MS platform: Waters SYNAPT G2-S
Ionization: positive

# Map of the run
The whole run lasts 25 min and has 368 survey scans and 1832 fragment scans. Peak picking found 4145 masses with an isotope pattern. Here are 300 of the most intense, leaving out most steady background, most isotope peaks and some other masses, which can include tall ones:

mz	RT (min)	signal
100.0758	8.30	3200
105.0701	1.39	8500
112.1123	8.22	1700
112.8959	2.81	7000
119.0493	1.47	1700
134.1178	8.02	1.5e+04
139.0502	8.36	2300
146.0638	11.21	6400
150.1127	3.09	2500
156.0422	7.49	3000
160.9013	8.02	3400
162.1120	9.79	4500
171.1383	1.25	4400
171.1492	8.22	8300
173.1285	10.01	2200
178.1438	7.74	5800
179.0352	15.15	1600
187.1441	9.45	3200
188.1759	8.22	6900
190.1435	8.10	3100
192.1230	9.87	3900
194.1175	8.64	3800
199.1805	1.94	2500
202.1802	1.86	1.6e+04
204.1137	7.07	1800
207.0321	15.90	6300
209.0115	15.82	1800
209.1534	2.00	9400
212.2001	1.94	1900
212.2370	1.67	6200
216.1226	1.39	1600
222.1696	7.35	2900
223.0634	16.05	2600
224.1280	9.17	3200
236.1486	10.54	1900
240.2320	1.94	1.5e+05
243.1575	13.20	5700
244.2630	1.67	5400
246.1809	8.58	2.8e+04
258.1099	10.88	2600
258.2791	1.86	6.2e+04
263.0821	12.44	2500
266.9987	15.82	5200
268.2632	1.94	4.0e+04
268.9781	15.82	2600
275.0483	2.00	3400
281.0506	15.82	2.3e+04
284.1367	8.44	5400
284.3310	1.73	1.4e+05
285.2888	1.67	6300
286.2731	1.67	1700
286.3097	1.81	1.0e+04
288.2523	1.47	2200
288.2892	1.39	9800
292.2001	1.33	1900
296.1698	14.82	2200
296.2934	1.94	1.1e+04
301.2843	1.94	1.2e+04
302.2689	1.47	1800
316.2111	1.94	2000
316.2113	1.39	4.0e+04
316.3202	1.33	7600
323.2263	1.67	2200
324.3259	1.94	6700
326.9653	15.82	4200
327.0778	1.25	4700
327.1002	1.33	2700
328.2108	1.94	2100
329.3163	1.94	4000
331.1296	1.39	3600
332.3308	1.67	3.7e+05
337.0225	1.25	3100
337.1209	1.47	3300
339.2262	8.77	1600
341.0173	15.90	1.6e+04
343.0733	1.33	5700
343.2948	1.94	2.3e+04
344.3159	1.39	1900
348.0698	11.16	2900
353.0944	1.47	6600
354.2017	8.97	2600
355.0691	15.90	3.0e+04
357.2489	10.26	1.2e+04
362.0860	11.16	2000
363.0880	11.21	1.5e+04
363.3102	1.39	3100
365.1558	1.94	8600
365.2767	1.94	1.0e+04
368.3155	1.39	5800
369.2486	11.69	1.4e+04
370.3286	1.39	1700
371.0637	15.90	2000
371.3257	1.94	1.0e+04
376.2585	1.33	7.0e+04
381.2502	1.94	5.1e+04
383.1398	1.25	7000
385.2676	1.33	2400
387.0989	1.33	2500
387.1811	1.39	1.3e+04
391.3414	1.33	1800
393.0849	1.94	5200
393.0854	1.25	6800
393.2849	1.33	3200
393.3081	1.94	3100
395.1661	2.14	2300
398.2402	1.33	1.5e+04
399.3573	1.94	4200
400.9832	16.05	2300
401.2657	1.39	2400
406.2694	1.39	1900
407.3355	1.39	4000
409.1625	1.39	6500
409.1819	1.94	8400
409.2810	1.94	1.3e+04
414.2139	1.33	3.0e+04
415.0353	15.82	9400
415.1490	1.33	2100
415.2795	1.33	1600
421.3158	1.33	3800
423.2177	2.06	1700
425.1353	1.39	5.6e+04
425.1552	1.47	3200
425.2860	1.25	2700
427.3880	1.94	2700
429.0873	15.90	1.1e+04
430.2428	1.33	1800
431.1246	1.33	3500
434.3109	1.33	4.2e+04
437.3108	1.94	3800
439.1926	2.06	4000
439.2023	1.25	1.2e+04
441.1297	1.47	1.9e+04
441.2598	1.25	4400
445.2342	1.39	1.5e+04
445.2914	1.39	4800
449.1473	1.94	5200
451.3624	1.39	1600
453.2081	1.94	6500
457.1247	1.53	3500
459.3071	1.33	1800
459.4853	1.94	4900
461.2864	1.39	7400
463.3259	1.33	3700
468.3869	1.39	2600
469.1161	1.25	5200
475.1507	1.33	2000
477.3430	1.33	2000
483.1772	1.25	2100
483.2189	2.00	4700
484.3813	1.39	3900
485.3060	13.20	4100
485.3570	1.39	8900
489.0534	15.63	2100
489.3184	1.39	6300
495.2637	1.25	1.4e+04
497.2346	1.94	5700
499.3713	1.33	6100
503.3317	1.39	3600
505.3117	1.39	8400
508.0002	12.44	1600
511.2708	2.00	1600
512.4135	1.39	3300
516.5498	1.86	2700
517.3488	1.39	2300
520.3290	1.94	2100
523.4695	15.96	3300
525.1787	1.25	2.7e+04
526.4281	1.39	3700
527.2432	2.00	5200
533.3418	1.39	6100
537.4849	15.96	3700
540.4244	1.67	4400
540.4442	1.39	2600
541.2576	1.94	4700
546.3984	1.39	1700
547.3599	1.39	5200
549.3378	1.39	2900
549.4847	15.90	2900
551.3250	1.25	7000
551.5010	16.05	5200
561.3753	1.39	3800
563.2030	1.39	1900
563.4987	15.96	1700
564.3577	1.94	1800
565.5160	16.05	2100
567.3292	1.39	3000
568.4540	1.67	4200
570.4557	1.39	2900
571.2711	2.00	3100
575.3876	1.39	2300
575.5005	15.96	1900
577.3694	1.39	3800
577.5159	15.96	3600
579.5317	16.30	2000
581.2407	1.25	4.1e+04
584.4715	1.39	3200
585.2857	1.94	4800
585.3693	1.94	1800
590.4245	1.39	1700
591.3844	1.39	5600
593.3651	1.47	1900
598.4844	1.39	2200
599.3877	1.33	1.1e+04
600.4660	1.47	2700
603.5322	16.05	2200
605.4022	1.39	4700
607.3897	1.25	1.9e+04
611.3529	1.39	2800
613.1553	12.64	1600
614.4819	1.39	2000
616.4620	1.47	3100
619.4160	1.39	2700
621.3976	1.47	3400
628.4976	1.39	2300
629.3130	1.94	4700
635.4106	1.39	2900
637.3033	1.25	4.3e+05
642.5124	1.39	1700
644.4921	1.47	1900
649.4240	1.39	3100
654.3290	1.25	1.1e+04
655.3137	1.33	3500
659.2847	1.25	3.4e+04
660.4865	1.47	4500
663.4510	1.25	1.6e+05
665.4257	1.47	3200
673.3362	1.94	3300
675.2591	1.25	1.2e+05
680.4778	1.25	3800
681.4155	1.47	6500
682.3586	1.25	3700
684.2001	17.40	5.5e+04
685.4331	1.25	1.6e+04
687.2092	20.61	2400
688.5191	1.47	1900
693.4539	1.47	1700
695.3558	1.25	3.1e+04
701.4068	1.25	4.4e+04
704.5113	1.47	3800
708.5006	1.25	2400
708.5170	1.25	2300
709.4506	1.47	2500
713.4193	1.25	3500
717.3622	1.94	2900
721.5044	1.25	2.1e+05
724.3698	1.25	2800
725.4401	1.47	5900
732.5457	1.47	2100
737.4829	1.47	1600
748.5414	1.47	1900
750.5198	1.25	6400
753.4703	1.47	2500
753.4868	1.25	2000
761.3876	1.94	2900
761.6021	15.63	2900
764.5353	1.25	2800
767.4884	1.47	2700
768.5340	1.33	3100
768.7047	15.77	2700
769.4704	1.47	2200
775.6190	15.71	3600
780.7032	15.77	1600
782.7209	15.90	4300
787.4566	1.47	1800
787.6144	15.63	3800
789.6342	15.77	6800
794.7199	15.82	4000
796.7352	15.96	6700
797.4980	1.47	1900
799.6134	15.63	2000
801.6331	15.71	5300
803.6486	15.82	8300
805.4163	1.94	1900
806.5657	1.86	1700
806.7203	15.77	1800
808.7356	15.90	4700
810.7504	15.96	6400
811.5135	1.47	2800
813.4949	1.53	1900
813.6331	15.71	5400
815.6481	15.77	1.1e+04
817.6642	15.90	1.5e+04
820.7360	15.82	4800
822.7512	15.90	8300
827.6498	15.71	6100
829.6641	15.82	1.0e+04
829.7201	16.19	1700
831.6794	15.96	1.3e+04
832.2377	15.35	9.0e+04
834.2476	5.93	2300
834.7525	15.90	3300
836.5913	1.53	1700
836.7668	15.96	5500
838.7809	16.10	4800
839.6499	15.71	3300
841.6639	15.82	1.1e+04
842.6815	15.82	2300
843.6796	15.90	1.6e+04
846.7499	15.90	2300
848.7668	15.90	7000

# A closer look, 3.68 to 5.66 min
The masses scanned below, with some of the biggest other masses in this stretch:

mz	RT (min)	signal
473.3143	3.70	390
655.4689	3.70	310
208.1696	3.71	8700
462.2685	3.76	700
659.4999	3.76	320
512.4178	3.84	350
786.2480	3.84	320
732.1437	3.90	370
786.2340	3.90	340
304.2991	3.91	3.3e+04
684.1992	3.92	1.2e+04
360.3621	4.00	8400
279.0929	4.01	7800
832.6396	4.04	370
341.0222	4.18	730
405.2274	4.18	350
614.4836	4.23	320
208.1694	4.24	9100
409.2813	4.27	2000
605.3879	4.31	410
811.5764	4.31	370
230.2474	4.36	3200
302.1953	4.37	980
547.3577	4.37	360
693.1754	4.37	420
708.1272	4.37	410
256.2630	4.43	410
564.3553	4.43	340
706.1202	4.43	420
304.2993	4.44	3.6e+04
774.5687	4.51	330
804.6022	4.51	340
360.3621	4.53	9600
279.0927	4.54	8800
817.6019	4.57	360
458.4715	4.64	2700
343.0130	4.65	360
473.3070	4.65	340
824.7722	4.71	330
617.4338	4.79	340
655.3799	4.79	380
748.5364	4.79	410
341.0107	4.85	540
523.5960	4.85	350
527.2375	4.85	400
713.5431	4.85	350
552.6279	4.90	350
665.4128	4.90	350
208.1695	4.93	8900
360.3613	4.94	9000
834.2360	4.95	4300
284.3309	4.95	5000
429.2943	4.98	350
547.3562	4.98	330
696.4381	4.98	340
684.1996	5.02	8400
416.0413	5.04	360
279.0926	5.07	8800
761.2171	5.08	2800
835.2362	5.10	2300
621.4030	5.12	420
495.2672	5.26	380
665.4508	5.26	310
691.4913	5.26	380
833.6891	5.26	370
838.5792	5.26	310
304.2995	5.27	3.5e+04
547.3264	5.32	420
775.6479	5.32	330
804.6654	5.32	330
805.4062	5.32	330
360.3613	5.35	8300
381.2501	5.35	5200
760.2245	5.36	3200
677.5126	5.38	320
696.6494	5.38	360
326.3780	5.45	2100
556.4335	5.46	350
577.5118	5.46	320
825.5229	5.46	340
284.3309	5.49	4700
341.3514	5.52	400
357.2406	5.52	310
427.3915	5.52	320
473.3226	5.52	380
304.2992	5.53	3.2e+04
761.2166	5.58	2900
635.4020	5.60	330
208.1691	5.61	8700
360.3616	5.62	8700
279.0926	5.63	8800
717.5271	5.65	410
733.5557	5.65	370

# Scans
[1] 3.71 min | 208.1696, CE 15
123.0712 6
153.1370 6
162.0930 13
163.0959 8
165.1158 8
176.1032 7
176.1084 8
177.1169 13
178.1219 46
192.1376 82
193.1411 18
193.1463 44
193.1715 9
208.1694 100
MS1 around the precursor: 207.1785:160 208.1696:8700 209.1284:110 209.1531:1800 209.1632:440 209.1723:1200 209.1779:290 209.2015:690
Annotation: Ion formula probably C13H22NO+.
Annotated peaks: 178.1219 = C11H16NO+ (C2H6 lost); 192.1376 = C12H18NO+ (CH4 lost); 193.1463 = C12H19NO+•; 208.1694 = precursor

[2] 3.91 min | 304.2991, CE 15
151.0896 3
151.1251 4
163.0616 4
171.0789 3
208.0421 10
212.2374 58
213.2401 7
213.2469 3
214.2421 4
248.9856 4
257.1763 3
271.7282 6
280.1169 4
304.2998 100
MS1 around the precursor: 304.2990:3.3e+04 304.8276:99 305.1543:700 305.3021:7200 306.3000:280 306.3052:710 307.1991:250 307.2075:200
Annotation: [M]+ of C21H38N; a weak lead is Benzododecinium, CCCCCCCCCCCC[N+](C)(C)Cc1ccccc1 or something close to it. Likely class: Benzene and substituted derivatives.
Annotated peaks: 212.2374 = C14H30N+ (C7H8 lost); 304.2998 = precursor

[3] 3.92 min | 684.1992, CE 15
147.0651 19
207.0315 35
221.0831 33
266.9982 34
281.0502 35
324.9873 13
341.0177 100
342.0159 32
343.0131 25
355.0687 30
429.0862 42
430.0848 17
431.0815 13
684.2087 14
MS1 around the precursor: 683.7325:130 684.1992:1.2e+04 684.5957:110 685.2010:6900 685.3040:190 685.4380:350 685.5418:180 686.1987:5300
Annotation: Fragments with one fitting formula: 147.0651 C6H11O4+. No formula scored well. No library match.

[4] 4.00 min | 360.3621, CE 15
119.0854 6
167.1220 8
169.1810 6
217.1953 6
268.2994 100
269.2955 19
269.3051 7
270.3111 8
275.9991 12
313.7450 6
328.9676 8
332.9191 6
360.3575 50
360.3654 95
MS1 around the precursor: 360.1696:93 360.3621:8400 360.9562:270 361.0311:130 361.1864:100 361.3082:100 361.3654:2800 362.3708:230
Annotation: [M]+ of C25H46N; a weak lead is Cetalkonium, CCCCCCCCCCCCCCCC[N+](C)(C)Cc1ccccc1 or something close to it. Likely class: Benzene and substituted derivatives.
Annotated peaks: 119.0854 = C9H11+; 217.1953 = C16H25+ (C9H21N lost); 268.2994 = C18H38N+ (C7H8 lost); 360.3654 = precursor

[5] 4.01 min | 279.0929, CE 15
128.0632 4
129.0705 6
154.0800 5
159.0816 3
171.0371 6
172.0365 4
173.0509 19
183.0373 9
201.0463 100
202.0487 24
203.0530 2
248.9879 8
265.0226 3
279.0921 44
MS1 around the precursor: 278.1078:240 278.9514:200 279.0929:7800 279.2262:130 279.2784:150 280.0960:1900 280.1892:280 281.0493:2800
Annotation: [M+H]+ of C18H15OP; best candidate, uncertain: Triphenylphosphine oxide, O=P(c1ccccc1)(c1ccccc1)c1ccccc1. Likely class: Benzene and substituted derivatives. This scan alone may not settle the call.
Annotated peaks: 201.0463 = C12H10OP+ (C6H6 lost); 279.0921 = precursor
Candidates for C18H15OP [M+H]+, with the chance of each: 0.54 Triphenylphosphine oxide, O=P(c1ccccc1)(c1ccccc1)c1ccccc1; 0.46 not listed

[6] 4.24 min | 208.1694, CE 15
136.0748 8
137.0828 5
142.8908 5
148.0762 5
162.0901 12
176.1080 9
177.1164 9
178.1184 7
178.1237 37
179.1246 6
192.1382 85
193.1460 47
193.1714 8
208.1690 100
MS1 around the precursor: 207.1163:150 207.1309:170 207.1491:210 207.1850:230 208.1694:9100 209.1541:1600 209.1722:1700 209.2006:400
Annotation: Likely formula C13H21NO ([M+H]+, ion C13H22NO+). This scan alone may not settle the call.
Annotated peaks: 136.0748 = C8H10NO+ (C5H12 lost); 192.1382 = C12H18NO+ (CH4 lost); 193.1460 = C12H19NO+•; 208.1690 = precursor

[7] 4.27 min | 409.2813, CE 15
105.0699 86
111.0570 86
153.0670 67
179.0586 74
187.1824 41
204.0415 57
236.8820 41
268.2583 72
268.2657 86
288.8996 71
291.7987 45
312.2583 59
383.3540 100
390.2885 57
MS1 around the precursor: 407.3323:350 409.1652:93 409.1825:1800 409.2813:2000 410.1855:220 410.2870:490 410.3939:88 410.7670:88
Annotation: Fragments with one fitting formula: 105.0699 C8H9+. No formula scored well. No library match. The spectrum may be mixed.

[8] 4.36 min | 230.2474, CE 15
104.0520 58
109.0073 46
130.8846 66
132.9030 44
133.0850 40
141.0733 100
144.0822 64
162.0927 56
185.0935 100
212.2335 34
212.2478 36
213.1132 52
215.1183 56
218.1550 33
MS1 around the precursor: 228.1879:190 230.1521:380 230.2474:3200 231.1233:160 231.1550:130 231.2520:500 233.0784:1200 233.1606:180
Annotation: Ion formula probably C14H32NO+. Much of the strong signal is not assigned to this ion.

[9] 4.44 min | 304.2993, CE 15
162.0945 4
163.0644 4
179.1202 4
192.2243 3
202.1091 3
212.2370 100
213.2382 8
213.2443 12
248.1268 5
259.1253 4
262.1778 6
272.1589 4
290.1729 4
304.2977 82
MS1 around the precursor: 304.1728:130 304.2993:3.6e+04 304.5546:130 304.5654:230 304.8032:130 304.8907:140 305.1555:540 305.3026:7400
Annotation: [M]+ of C21H38N; a weak lead is Benzododecinium, CCCCCCCCCCCC[N+](C)(C)Cc1ccccc1 or something close to it. Likely class: Benzene and substituted derivatives.
Annotated peaks: 212.2370 = C14H30N+ (C7H8 lost); 304.2977 = precursor

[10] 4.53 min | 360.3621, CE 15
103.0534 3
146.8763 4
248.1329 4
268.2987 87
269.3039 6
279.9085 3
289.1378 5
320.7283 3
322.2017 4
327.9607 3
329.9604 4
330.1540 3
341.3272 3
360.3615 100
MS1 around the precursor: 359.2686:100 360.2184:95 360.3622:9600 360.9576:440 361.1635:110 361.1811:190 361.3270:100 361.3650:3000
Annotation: Composition C25H46N+; not identified further.

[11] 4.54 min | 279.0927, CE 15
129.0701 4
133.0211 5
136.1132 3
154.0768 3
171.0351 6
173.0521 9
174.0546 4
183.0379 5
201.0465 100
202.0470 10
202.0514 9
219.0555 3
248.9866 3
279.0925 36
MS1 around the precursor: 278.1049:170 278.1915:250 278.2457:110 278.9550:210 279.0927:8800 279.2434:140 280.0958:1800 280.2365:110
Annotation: [M+H]+ of C18H15OP; best candidate, uncertain: Triphenylphosphine oxide, O=P(c1ccccc1)(c1ccccc1)c1ccccc1. Likely class: Benzene and substituted derivatives. This scan alone may not settle the call.
Annotated peaks: 201.0465 = C12H10OP+ (C6H6 lost); 279.0925 = precursor
Candidates for C18H15OP [M+H]+, with the chance of each: 0.69 Triphenylphosphine oxide, O=P(c1ccccc1)(c1ccccc1)c1ccccc1; 0.31 not listed

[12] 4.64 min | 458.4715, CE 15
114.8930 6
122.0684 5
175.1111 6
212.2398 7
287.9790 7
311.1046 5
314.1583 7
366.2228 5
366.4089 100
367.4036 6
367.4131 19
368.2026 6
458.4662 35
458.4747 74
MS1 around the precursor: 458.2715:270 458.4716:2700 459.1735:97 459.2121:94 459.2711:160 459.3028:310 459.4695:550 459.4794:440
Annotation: [M]+ of C32H60N; a weak lead is benzyl-didodecyl-methylazanium, CCCCCCCCCCCC[N+](C)(CCCCCCCCCCCC)Cc1ccccc1 or something close to it. Likely class: Benzene and substituted derivatives.
Annotated peaks: 366.4089 = C25H52N+ (C7H8 lost); 458.4747 = precursor

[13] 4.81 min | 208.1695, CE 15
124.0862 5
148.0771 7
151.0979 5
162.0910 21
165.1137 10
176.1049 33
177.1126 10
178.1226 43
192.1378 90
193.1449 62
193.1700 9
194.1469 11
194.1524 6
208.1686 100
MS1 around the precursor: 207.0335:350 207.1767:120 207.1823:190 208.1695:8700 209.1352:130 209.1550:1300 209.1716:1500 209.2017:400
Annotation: Ion formula probably C13H22NO+. This scan alone may not settle the call.

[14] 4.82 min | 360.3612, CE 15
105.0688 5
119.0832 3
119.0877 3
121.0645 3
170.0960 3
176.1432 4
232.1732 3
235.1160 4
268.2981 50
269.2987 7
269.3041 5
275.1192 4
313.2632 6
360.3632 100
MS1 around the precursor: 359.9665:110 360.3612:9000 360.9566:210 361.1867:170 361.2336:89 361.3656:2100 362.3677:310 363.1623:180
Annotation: Ion formula probably C25H46N+.

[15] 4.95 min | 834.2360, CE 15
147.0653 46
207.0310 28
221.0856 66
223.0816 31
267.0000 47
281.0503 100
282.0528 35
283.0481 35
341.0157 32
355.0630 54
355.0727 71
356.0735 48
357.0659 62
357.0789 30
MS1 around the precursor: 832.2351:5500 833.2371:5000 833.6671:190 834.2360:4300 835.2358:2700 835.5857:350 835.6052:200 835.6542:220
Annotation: Fragments with one fitting formula: 147.0653 C6H11O4+. No formula scored well. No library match.

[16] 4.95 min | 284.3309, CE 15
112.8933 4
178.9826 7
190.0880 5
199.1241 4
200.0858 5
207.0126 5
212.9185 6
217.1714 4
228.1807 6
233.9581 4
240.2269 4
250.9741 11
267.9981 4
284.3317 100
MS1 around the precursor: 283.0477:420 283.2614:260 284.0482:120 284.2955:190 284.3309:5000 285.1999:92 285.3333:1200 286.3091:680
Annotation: Ion formula probably C19H42N+.

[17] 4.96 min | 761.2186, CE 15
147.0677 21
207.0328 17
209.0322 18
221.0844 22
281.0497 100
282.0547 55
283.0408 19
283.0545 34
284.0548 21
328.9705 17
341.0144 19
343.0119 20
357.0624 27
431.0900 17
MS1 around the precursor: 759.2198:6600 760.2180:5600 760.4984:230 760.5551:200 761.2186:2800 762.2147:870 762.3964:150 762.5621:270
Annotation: Likely siloxane background ion.

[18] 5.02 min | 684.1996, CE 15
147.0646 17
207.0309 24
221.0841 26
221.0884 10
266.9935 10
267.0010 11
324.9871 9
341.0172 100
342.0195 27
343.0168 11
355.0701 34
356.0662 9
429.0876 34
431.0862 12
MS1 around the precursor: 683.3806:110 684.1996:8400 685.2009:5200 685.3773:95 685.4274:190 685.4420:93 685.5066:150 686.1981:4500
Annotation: Likely siloxane background ion.

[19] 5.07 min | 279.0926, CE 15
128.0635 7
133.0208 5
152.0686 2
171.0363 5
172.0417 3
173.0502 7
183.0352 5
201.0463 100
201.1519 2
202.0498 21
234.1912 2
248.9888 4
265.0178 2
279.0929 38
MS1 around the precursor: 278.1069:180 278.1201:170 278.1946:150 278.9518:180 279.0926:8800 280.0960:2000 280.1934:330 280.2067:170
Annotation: [M+H]+ of C18H15OP; best candidate, uncertain: Triphenylphosphine oxide, O=P(c1ccccc1)(c1ccccc1)c1ccccc1. Likely class: Benzene and substituted derivatives. This scan alone may not settle the call.
Annotated peaks: 201.0463 = C12H10OP+ (C6H6 lost); 279.0929 = precursor
Candidates for C18H15OP [M+H]+, with the chance of each: 0.70 Triphenylphosphine oxide, O=P(c1ccccc1)(c1ccccc1)c1ccccc1; 0.30 not listed

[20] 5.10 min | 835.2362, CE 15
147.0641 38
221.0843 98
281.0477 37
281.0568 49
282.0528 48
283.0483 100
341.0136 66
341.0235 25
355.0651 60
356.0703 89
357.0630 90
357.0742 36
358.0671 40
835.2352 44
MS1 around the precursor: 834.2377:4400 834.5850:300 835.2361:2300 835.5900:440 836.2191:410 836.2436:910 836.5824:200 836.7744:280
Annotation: Likely siloxane background ion.

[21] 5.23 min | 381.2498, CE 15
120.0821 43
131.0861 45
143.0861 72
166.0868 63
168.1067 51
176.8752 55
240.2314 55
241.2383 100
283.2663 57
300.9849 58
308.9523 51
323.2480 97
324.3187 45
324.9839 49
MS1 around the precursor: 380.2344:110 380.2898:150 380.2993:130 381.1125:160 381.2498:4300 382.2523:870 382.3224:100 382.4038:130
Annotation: Mass differences fit C2H8NO4P to 240.2314. Fragments with one fitting formula: 166.0868 C9H12NO2+, 143.0861 C11H11+, 131.0861 C10H11+. No formula scored well. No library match.

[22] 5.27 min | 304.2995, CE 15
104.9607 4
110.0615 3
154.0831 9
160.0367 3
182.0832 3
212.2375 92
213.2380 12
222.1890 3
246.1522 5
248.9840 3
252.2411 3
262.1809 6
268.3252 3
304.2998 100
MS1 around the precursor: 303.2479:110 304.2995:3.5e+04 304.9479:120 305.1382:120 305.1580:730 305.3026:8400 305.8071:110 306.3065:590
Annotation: [M]+ of C21H38N; a weak lead is Benzododecinium, CCCCCCCCCCCC[N+](C)(C)Cc1ccccc1 or something close to it. Likely class: Benzene and substituted derivatives.
Annotated peaks: 212.2375 = C14H30N+ (C7H8 lost); 304.2998 = precursor

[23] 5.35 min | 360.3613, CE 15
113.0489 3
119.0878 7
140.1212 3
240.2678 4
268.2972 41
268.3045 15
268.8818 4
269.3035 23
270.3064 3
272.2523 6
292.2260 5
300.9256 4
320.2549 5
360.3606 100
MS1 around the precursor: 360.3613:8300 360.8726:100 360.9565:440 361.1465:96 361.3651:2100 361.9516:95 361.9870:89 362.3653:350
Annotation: Ion formula probably C25H46N+.

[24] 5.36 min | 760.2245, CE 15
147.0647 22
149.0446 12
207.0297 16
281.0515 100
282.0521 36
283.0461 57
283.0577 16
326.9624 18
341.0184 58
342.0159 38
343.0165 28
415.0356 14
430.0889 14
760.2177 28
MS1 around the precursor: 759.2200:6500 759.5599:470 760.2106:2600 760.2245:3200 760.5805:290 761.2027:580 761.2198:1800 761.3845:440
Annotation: Likely siloxane background ion. The spectrum may be mixed.

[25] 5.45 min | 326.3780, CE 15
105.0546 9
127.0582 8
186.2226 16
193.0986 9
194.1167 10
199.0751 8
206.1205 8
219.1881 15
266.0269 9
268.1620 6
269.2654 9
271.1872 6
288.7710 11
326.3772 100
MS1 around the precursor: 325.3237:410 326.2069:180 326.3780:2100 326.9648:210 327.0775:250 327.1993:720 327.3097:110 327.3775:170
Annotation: Ion formula probably C22H48N+.

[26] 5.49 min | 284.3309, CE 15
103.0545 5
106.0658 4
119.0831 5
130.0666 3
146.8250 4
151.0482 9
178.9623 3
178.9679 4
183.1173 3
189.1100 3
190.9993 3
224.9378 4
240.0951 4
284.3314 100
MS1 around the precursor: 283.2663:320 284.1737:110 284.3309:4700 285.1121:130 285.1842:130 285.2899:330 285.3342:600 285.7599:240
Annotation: No formula scored well. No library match.

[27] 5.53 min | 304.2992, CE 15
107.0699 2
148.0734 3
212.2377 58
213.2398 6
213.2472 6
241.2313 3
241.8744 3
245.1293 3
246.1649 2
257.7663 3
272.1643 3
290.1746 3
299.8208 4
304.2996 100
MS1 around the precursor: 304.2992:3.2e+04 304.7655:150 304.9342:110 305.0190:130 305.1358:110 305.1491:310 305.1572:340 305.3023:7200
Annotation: [M]+ of C21H38N; a weak lead is Benzododecinium, CCCCCCCCCCCC[N+](C)(C)Cc1ccccc1 or something close to it. Likely class: Benzene and substituted derivatives.
Annotated peaks: 212.2377 = C14H30N+ (C7H8 lost); 304.2996 = precursor
Candidates for C21H38N [M]+, with the chance of each: 0.32 Benzododecinium, CCCCCCCCCCCC[N+](C)(C)Cc1ccccc1; 0.68 not listed

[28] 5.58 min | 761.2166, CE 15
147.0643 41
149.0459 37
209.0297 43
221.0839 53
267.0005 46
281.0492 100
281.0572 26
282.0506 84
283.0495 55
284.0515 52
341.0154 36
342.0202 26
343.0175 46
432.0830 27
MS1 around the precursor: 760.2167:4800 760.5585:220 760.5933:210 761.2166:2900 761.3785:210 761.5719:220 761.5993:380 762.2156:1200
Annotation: Likely siloxane background ion. This scan alone may not settle the call. The spectrum may be mixed.

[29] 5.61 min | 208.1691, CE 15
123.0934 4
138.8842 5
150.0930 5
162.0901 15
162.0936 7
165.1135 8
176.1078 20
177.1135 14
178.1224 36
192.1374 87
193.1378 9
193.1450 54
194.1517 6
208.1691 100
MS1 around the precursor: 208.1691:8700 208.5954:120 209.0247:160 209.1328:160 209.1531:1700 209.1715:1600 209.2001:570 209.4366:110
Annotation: Ion formula probably C13H22NO+. This scan alone may not settle the call.
Annotated peaks: 178.1224 = C11H16NO+ (C2H6 lost); 192.1374 = C12H18NO+ (CH4 lost); 208.1691 = precursor

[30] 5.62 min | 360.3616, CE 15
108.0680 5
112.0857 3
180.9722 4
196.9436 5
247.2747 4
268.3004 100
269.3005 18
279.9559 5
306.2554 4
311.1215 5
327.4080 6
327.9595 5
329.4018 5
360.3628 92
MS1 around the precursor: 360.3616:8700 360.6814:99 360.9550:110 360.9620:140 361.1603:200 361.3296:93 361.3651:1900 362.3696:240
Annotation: [M]+ of C25H46N; a weak lead is Cetalkonium, CCCCCCCCCCCCCCCC[N+](C)(C)Cc1ccccc1 or something close to it. Likely class: Benzene and substituted derivatives.
Annotated peaks: 268.3004 = C18H38N+ (C7H8 lost); 360.3628 = precursor

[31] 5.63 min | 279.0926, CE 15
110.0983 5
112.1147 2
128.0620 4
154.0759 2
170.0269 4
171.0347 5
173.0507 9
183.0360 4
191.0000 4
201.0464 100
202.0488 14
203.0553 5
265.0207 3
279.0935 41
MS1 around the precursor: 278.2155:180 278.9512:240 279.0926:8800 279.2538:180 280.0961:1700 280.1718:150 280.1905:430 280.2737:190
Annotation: [M+H]+ of C18H15OP; best candidate, uncertain: Triphenylphosphine oxide, O=P(c1ccccc1)(c1ccccc1)c1ccccc1. Likely class: Benzene and substituted derivatives. This scan alone may not settle the call.
Annotated peaks: 201.0464 = C12H10OP+ (C6H6 lost); 279.0935 = precursor
Candidates for C18H15OP [M+H]+, with the chance of each: 0.70 Triphenylphosphine oxide, O=P(c1ccccc1)(c1ccccc1)c1ccccc1; 0.30 not listed

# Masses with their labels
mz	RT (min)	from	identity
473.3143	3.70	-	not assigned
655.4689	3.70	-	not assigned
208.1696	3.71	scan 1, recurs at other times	tentatively C13H22NO+ (perhaps background, or a peak's tail)
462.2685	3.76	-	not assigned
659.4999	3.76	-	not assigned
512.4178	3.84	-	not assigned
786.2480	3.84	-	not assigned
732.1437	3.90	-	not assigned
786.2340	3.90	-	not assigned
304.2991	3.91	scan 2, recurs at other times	tentatively Benzododecinium or an isomer, C21H38N [M]+, usually a lab contaminant (perhaps background, or a peak's tail)
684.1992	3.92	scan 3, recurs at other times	not assigned (perhaps background, or a peak's tail)
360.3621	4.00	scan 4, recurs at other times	tentatively Cetalkonium or an isomer, C25H46N [M]+, usually a lab contaminant (perhaps background, or a peak's tail)
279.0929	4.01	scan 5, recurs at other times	tentatively Triphenylphosphine oxide, C18H15OP [M+H]+, usually a lab contaminant (perhaps background, or a peak's tail)
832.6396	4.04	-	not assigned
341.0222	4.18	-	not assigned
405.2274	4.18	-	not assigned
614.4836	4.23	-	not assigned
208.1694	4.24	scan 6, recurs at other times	probably C13H21NO [M+H]+ (perhaps background, or a peak's tail)
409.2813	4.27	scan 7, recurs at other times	not assigned (perhaps background, or a peak's tail)
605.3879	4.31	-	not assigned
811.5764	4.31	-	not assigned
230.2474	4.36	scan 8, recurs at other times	tentatively C14H32NO+ (the spectrum may be mixed) (perhaps background, or a peak's tail)
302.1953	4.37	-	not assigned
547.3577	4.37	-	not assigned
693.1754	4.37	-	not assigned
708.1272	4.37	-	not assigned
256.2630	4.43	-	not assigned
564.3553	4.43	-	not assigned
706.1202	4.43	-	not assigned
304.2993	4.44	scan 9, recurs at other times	tentatively Benzododecinium or an isomer, C21H38N [M]+, usually a lab contaminant (perhaps background, or a peak's tail)
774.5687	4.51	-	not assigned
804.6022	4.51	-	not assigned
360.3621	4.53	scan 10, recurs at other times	probably C25H46N+ (perhaps background, or a peak's tail)
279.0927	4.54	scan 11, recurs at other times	tentatively Triphenylphosphine oxide, C18H15OP [M+H]+, usually a lab contaminant (perhaps background, or a peak's tail)
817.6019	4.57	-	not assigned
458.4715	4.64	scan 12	tentatively benzyl-didodecyl-methylazanium or an isomer, C32H60N [M]+, usually a lab contaminant
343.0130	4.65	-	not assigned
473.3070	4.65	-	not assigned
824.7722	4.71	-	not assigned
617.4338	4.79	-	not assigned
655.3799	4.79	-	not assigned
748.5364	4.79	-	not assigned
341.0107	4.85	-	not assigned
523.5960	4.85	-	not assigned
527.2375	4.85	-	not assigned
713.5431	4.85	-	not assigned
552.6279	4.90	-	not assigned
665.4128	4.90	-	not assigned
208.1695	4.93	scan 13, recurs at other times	tentatively C13H22NO+ (perhaps background, or a peak's tail)
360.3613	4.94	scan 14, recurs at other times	tentatively C25H46N+ (perhaps background, or a peak's tail)
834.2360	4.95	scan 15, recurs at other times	not assigned (perhaps background, or a peak's tail)
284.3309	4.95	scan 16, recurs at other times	tentatively C19H42N+ (perhaps background, or a peak's tail)
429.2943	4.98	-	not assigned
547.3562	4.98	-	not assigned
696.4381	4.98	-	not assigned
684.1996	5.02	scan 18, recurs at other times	probably a siloxane background ion (perhaps background, or a peak's tail)
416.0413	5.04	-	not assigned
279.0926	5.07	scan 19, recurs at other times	tentatively Triphenylphosphine oxide, C18H15OP [M+H]+, usually a lab contaminant (perhaps background, or a peak's tail)
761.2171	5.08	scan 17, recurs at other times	probably a siloxane background ion (perhaps background, or a peak's tail)
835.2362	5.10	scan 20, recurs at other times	probably a siloxane background ion (perhaps background, or a peak's tail)
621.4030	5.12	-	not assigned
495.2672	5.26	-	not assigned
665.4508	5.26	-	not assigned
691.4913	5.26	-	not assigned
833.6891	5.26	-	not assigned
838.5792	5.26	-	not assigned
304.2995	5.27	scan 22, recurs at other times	tentatively Benzododecinium or an isomer, C21H38N [M]+, usually a lab contaminant (perhaps background, or a peak's tail)
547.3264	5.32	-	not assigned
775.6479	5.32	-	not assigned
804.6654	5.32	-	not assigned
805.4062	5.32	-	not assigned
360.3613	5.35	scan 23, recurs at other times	tentatively C25H46N+ (perhaps background, or a peak's tail)
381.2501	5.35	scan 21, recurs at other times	not assigned (perhaps background, or a peak's tail)
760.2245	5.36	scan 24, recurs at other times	probably a siloxane background ion (perhaps background, or a peak's tail)
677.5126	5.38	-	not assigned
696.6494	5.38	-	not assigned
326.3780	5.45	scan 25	tentatively C22H48N+
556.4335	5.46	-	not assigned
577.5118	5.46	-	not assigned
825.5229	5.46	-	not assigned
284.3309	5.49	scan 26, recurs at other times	not assigned (perhaps background, or a peak's tail)
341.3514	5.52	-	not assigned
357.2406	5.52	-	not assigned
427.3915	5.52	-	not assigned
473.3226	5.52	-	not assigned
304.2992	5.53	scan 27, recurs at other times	tentatively Benzododecinium or an isomer, C21H38N [M]+, usually a lab contaminant (perhaps background, or a peak's tail)
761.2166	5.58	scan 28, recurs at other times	probably a siloxane background ion (perhaps background, or a peak's tail)
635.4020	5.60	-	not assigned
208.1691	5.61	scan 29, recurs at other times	tentatively C13H22NO+ (perhaps background, or a peak's tail)
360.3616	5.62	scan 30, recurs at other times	tentatively Cetalkonium or an isomer, C25H46N [M]+, usually a lab contaminant (perhaps background, or a peak's tail)
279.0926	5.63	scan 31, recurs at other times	tentatively Triphenylphosphine oxide, C18H15OP [M+H]+, usually a lab contaminant (perhaps background, or a peak's tail)
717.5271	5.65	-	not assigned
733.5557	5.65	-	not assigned